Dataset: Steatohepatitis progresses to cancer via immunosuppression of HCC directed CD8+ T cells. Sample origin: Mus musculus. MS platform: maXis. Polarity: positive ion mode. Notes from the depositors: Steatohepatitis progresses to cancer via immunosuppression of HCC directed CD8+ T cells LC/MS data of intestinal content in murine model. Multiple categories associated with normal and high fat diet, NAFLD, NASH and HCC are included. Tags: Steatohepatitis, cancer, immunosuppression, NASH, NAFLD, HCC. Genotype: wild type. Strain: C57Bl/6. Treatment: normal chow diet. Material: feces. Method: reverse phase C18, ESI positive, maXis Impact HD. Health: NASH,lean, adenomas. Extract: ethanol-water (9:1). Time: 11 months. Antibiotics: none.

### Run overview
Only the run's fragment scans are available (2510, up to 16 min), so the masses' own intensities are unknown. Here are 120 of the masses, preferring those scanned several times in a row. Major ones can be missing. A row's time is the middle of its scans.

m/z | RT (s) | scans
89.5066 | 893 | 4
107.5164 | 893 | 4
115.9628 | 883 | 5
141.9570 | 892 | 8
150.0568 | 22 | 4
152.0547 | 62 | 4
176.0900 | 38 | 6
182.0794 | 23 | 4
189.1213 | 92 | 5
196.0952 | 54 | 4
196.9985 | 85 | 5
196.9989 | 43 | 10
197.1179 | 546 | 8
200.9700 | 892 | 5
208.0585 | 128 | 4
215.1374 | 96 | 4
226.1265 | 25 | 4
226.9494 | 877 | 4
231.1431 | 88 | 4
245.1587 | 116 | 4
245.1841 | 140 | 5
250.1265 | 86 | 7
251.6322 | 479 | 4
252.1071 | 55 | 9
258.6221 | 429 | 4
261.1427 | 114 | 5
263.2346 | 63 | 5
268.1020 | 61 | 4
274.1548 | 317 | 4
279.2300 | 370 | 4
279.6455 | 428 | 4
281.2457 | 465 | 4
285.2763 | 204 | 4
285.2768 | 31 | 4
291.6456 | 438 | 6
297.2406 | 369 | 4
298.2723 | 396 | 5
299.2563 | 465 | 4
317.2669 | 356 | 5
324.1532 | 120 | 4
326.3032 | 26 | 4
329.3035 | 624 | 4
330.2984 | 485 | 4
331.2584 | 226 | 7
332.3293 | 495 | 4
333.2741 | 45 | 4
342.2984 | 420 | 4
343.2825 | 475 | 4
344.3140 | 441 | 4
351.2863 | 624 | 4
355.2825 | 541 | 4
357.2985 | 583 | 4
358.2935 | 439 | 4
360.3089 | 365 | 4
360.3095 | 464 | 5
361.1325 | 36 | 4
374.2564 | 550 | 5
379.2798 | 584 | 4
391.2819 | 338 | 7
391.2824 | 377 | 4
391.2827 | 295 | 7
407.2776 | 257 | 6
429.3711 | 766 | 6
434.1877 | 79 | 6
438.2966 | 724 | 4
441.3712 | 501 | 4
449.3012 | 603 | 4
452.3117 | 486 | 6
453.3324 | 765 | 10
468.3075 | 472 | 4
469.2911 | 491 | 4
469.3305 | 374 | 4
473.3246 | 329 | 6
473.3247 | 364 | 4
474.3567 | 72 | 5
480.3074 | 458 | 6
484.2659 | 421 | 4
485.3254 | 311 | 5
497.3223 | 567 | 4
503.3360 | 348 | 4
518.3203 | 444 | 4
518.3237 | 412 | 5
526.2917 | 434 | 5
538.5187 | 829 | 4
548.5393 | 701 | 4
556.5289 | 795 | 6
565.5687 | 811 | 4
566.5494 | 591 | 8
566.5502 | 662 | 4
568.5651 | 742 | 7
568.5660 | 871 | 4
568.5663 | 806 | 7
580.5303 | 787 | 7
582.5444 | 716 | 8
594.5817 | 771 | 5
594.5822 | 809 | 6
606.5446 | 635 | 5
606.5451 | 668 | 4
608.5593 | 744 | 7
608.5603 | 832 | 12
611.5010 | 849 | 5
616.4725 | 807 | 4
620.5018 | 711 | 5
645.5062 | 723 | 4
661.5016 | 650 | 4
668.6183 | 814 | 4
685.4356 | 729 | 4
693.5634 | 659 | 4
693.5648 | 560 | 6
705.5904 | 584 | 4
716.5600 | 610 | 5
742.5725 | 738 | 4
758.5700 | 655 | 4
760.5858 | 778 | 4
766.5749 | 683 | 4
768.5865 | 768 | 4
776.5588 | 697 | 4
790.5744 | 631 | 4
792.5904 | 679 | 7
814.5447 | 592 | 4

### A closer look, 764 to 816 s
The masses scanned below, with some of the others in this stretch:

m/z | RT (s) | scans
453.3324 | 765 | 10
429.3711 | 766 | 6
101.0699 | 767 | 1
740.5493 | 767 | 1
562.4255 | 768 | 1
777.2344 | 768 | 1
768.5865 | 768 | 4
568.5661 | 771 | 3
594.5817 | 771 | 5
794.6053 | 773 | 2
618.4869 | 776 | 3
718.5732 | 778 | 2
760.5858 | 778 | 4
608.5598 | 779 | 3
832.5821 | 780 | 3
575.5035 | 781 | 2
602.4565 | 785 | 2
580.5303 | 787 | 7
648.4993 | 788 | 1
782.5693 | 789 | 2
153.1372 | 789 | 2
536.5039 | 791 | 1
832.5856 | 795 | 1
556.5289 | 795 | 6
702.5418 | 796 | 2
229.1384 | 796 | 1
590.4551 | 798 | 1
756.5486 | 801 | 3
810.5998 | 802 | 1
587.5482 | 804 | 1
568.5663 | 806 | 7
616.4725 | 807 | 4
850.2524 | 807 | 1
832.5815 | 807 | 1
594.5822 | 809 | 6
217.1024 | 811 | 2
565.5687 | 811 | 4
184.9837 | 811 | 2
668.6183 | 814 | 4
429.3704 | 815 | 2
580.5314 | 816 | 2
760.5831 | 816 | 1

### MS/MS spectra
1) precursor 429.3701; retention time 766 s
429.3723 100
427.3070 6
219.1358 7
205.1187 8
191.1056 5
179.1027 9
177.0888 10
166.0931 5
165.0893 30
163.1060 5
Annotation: Composition C29H49O2+; not identified further.
Peaks:
- 429.3723 C29H49O2+ precursor
- 219.1358 C14H19O2+
- 205.1187 C13H17O2+
- 191.1056 C12H15O2+
- 177.0888 C11H13O2+
- 165.0893 C10H13O2+

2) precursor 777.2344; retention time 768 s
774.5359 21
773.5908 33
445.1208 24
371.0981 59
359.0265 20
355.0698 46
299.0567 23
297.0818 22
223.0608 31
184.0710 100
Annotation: Reads as siloxane background ion.

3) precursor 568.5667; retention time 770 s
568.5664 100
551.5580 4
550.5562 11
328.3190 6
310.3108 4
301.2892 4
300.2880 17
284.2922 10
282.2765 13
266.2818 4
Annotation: Composition C36H74NO3+; not identified further.
Peaks:
- 568.5664 C36H74NO3+ precursor
- 550.5562 C36H72NO2+ loss of H2O
- 328.3190 C20H42NO2+
- 310.3108 C20H40NO+
- 300.2880 C18H38NO2+
- 284.2922 C18H38NO+
- 282.2765 C18H36NO+
- 266.2818 C18H36N+

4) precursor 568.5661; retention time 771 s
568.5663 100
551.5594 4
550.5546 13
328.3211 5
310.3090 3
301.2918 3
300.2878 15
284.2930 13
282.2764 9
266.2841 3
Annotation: Composition C36H74NO3+; not identified further.
Peaks:
- 568.5663 C36H74NO3+ precursor
- 550.5546 C36H72NO2+ loss of H2O
- 328.3211 C20H42NO2+
- 310.3090 C20H40NO+
- 300.2878 C18H38NO2+
- 284.2930 C18H38NO+
- 282.2764 C18H36NO+
- 266.2841 C18H36N+

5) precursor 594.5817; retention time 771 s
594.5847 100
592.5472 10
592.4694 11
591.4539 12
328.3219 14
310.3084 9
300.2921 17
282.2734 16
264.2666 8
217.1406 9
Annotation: The fragments point to ceramide: Cer 18:1;O2/20:0, C38H75NO3, [M+H]+.
Peaks:
- 310.3084 C20H40NO+
- 264.2666 C18H34N+

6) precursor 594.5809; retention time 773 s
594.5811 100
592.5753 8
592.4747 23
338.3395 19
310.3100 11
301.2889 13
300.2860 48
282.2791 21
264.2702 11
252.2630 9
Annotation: No confident formula. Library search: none.

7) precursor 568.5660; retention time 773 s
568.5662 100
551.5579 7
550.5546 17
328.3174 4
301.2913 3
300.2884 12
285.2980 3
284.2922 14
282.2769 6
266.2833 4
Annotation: [M+H]+ of C36H73NO3. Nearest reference: Cer 36:0;O2; the fit is partial. Sum composition; the individual chains are not resolved.
Peaks:
- 568.5662 C36H74NO3+ precursor
- 550.5546 C36H72NO2+ loss of H2O
- 284.2922 C18H38NO+
- 266.2833 C18H36N+

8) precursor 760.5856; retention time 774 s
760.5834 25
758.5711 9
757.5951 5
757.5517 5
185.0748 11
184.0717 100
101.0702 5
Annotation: PC 34:1, C42H82NO8P, [M+H]+; phosphatidylcholine by its class-specific fragments. Sum composition; the individual chains are not resolved.
Peaks:
- 760.5834 C42H83NO8P+ precursor
- 184.0717 C5H15NO4P+

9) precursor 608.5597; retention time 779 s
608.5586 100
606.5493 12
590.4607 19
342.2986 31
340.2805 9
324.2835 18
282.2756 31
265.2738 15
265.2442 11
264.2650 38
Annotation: Best ion formula, uncertain: C38H74NO4+.

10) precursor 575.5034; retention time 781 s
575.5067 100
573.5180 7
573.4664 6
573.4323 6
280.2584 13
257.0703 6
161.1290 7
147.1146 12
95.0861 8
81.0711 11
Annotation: Low-mass fragments fit 95.0861 C7H11+. No confident formula. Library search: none.

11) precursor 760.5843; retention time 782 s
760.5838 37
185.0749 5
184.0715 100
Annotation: phosphatidylcholine; PC 34:1; C42H82NO8P; [M+H]+.
Peaks:
- 184.0715 C5H15NO4P+

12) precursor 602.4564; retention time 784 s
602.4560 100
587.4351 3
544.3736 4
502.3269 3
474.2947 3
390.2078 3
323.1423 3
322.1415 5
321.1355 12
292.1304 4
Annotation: Tentative formulas, best first: C40H60NO3+, score 0.25. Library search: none.

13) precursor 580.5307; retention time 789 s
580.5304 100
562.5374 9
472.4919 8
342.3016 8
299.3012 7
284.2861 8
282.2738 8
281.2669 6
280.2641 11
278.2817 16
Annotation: Best ion formula, uncertain: C36H70NO4+. A better scan would help confirm this.

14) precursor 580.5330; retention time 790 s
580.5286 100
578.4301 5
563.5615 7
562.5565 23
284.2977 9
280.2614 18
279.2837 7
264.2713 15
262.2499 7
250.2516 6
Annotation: Best ion formula, uncertain: C36H70NO4+. A better scan would help confirm this.

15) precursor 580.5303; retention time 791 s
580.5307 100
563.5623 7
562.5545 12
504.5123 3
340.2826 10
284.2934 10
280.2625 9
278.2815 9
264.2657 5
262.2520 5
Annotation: Best ion formula, uncertain: C36H70NO4+. A better scan would help confirm this.
Peaks:
- 580.5307 C36H70NO4+ precursor
- 504.5123 C34H66NO+ loss of C2H4O3
- 340.2826 C20H38NO3+
- 284.2934 C18H38NO+
- 280.2625 C18H34NO+
- 278.2815 C19H36N+
- 264.2657 C18H34N+
- 262.2520 C18H32N+

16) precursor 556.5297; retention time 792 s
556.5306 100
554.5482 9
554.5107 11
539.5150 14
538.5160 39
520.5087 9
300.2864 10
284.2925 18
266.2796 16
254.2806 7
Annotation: C34H70NO4+; most likely C34H69NO4 as [M+H]+. No structure assigned.
Peaks:
- 556.5306 C34H70NO4+ precursor
- 538.5160 C34H68NO3+ loss of H2O
- 520.5087 C34H66NO2+ loss of 2 H2O
- 300.2864 C18H38NO2+
- 284.2925 C18H38NO+
- 266.2796 C18H36N+
- 254.2806 C17H36N+

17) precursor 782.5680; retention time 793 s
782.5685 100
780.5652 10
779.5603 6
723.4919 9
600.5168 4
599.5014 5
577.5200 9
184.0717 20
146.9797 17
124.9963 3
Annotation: Best ion formula, uncertain: C42H82NNaO8P+.
Peaks:
- 782.5685 C42H82NNaO8P+ precursor
- 723.4919 C39H73NaO8P+ loss of C3H9N
- 577.5200 C37H69O4+
- 146.9797 C2H5NaO4P+

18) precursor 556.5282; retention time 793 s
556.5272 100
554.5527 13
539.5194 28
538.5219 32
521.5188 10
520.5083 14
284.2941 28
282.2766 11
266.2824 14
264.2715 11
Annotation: C34H70NO4+; most likely C34H69NO4 as [M+H]+. No structure assigned.

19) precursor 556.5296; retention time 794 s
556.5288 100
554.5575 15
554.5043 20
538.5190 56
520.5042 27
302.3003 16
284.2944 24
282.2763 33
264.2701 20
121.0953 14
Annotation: Tentatively the lipid Cer 34:0;O3 (C34H69NO4, [M+H]+).

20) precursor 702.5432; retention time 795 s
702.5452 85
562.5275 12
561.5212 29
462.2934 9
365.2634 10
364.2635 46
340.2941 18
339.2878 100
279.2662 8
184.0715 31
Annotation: Mass differences fit C2H8NO4P to 561.5212. Tentative formulas, best first: C46H72NO4+, score 0.12. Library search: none.

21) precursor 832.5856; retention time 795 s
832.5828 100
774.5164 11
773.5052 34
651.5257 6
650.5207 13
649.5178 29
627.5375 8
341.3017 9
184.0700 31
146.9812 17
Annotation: Best ion formula, uncertain: C46H84NNaO8P+.
Peaks:
- 832.5828 C46H84NNaO8P+ precursor
- 773.5052 C43H75NaO8P+ loss of C3H9N
- 341.3017 C21H41O3+
- 146.9812 C2H5NaO4P+

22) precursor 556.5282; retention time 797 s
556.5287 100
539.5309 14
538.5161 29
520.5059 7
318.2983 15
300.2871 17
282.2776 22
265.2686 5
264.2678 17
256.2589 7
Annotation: Likely the lipid Cer 34:0;O3 (C34H69NO4, [M+H]+).
Peaks:
- 556.5287 C34H70NO4+ precursor
- 538.5161 C34H68NO3+ loss of H2O
- 520.5059 C34H66NO2+ loss of 2 H2O
- 318.2983 C18H40NO3+
- 300.2871 C18H38NO2+
- 282.2776 C18H36NO+
- 264.2678 C18H34N+
- 256.2589 C16H34NO+

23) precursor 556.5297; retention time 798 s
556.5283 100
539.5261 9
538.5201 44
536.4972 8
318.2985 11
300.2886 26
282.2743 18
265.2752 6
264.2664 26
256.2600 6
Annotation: Likely the lipid Cer 34:0;O3 (C34H69NO4, [M+H]+).
Peaks:
- 556.5283 C34H70NO4+ precursor
- 538.5201 C34H68NO3+ loss of H2O
- 318.2985 C18H40NO3+
- 300.2886 C18H38NO2+
- 282.2743 C18H36NO+
- 264.2664 C18H34N+
- 256.2600 C16H34NO+

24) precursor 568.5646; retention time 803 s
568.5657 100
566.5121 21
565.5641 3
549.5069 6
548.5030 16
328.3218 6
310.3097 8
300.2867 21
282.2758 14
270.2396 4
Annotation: Best ion formula, uncertain: C36H74NO3+.

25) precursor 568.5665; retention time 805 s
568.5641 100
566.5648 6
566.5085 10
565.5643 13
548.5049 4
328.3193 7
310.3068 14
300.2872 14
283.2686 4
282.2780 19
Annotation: Best ion formula, uncertain: C36H74NO3+.
Peaks:
- 568.5641 C36H74NO3+ precursor
- 328.3193 C20H42NO2+
- 310.3068 C20H40NO+
- 300.2872 C18H38NO2+
- 282.2780 C18H36NO+

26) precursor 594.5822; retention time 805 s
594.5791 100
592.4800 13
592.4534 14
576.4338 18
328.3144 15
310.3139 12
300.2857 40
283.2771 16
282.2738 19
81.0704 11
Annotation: Low-mass fragments fit 81.0704 C6H9+. No confident formula. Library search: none.

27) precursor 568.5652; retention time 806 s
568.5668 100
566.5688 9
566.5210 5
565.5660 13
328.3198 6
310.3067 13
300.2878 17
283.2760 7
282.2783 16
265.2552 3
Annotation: Best ion formula, uncertain: C36H74NO3+. A better scan would help confirm this.
Peaks:
- 568.5668 C36H74NO3+ precursor
- 328.3198 C20H42NO2+
- 310.3067 C20H40NO+
- 300.2878 C18H38NO2+
- 282.2783 C18H36NO+

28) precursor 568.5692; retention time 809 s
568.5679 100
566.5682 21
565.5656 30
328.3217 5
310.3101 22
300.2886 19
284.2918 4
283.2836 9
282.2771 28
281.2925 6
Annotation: Best ion formula, uncertain: C36H74NO3+. A better scan would help confirm this.
Peaks:
- 568.5679 C36H74NO3+ precursor
- 310.3101 C20H40NO+
- 300.2886 C18H38NO2+
- 284.2918 C18H38NO+
- 282.2771 C18H36NO+

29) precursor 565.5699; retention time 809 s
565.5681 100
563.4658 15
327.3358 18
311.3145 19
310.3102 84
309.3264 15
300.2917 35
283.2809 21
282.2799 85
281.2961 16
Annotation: Composition C36H73N2O2+; not identified further. A better scan would help confirm this.

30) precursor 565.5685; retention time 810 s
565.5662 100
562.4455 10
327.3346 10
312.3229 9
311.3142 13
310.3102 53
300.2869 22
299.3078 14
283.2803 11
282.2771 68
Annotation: [M+H]+ of C36H72N2O2; a weak lead is N-[2-(hexadecanoylamino)ethyl]octadecanamide, CCCCCCCCCCCCCCCCCC(=O)NCCNC(=O)CCCCCCCCCCCCCCC or something close to it. A better scan would help confirm this.
Peaks:
- 565.5662 C36H73N2O2+ precursor
- 327.3346 C20H43N2O+
- 312.3229 C20H42NO+
- 310.3102 C20H40NO+
- 300.2869 C18H38NO2+
- 282.2771 C18H36NO+

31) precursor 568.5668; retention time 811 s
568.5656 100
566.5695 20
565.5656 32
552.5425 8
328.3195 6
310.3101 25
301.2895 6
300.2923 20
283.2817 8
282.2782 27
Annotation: Best ion formula, uncertain: C36H74NO3+. A better scan would help confirm this.

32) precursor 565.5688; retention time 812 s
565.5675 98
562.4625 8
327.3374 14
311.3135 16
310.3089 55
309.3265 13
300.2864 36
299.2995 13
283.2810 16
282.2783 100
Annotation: [M+H]+ of C36H72N2O2; a weak lead is N-[2-(hexadecanoylamino)ethyl]octadecanamide, CCCCCCCCCCCCCCCCCC(=O)NCCNC(=O)CCCCCCCCCCCCCCC or something close to it. A better scan would help confirm this.
Peaks:
- 565.5675 C36H73N2O2+ precursor
- 327.3374 C20H43N2O+
- 310.3089 C20H40NO+
- 309.3265 C20H41N2+
- 300.2864 C18H38NO2+
- 282.2783 C18H36NO+

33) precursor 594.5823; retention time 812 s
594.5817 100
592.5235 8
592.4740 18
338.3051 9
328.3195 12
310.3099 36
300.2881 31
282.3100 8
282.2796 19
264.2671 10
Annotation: Tentative formulas, best first: C38H76NO3+, score 0.49. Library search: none.

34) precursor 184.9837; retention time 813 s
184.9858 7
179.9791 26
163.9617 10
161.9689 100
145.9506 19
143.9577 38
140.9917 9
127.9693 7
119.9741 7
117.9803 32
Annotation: Reads as inorganic or metal-containing ion.

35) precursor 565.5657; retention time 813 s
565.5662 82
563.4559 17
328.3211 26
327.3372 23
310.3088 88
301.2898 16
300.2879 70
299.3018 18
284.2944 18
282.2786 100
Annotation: Best ion formula, uncertain: C36H73N2O2+.
Peaks:
- 565.5662 C36H73N2O2+ precursor
- 328.3211 C20H42NO2+
- 327.3372 C20H43N2O+
- 310.3088 C20H40NO+
- 300.2879 C18H38NO2+
- 299.3018 C18H39N2O+
- 284.2944 C18H38NO+
- 282.2786 C18H36NO+
Ranked candidates for C36H72N2O2 [M+H]+:
- N-[2-(hexadecanoylamino)ethyl]octadecanamide, CCCCCCCCCCCCCCCCCC(=O)NCCNC(=O)CCCCCCCCCCCCCCC 21%
- N-[4-(hexadecanoylamino)butyl]hexadecanamide, CCCCCCCCCCCCCCCC(=O)NCCCCNC(=O)CCCCCCCCCCCCCCC 8%
- none of these 71%

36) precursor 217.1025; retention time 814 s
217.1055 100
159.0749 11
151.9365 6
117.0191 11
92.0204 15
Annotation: Reads as inorganic or metal-containing ion. A better scan would help confirm this.

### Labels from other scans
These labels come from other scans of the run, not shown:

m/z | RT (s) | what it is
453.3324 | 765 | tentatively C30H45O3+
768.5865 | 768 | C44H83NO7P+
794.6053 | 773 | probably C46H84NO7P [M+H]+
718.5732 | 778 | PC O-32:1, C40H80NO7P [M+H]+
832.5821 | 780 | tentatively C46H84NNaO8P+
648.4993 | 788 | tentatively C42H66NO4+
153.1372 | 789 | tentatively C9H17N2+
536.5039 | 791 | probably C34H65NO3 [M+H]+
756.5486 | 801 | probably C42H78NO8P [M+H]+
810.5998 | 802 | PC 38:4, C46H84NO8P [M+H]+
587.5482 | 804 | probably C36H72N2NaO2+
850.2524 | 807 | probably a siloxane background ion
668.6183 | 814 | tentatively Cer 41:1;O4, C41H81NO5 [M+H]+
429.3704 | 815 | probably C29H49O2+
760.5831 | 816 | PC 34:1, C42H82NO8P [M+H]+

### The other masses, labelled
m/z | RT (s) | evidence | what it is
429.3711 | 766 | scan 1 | C29H49O2+
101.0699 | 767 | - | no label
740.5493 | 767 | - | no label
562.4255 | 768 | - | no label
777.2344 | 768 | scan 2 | probably a siloxane background ion
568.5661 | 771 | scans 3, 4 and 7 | tentatively Cer 36:0;O2 or an isomer, C36H73NO3 [M+H]+
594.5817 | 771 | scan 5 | Cer 18:1;O2/20:0, C38H75NO3 [M+H]+
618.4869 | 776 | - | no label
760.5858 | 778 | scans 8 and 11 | PC 34:1, C42H82NO8P [M+H]+
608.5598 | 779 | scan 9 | tentatively C38H74NO4+
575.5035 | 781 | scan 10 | no label
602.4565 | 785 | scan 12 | no label
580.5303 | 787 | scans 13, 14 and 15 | tentatively C36H70NO4+
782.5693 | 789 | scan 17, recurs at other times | tentatively C42H82NNaO8P+ (perhaps background, or a peak's tail)
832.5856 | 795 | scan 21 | tentatively C46H84NNaO8P+
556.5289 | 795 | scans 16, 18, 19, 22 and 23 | likely Cer 34:0;O3, C34H69NO4 [M+H]+
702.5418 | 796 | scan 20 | no label
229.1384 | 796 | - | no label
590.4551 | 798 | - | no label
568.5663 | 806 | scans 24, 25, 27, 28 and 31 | tentatively C36H74NO3+
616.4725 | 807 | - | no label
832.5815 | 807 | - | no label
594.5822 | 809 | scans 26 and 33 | no label
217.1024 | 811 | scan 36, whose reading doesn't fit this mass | no label
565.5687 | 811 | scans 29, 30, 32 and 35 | tentatively N-[2-(hexadecanoylamino)ethyl]octadecanamide or an isomer, C36H72N2O2 [M+H]+, usually a lab contaminant
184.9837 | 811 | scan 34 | probably an inorganic or metal-containing ion
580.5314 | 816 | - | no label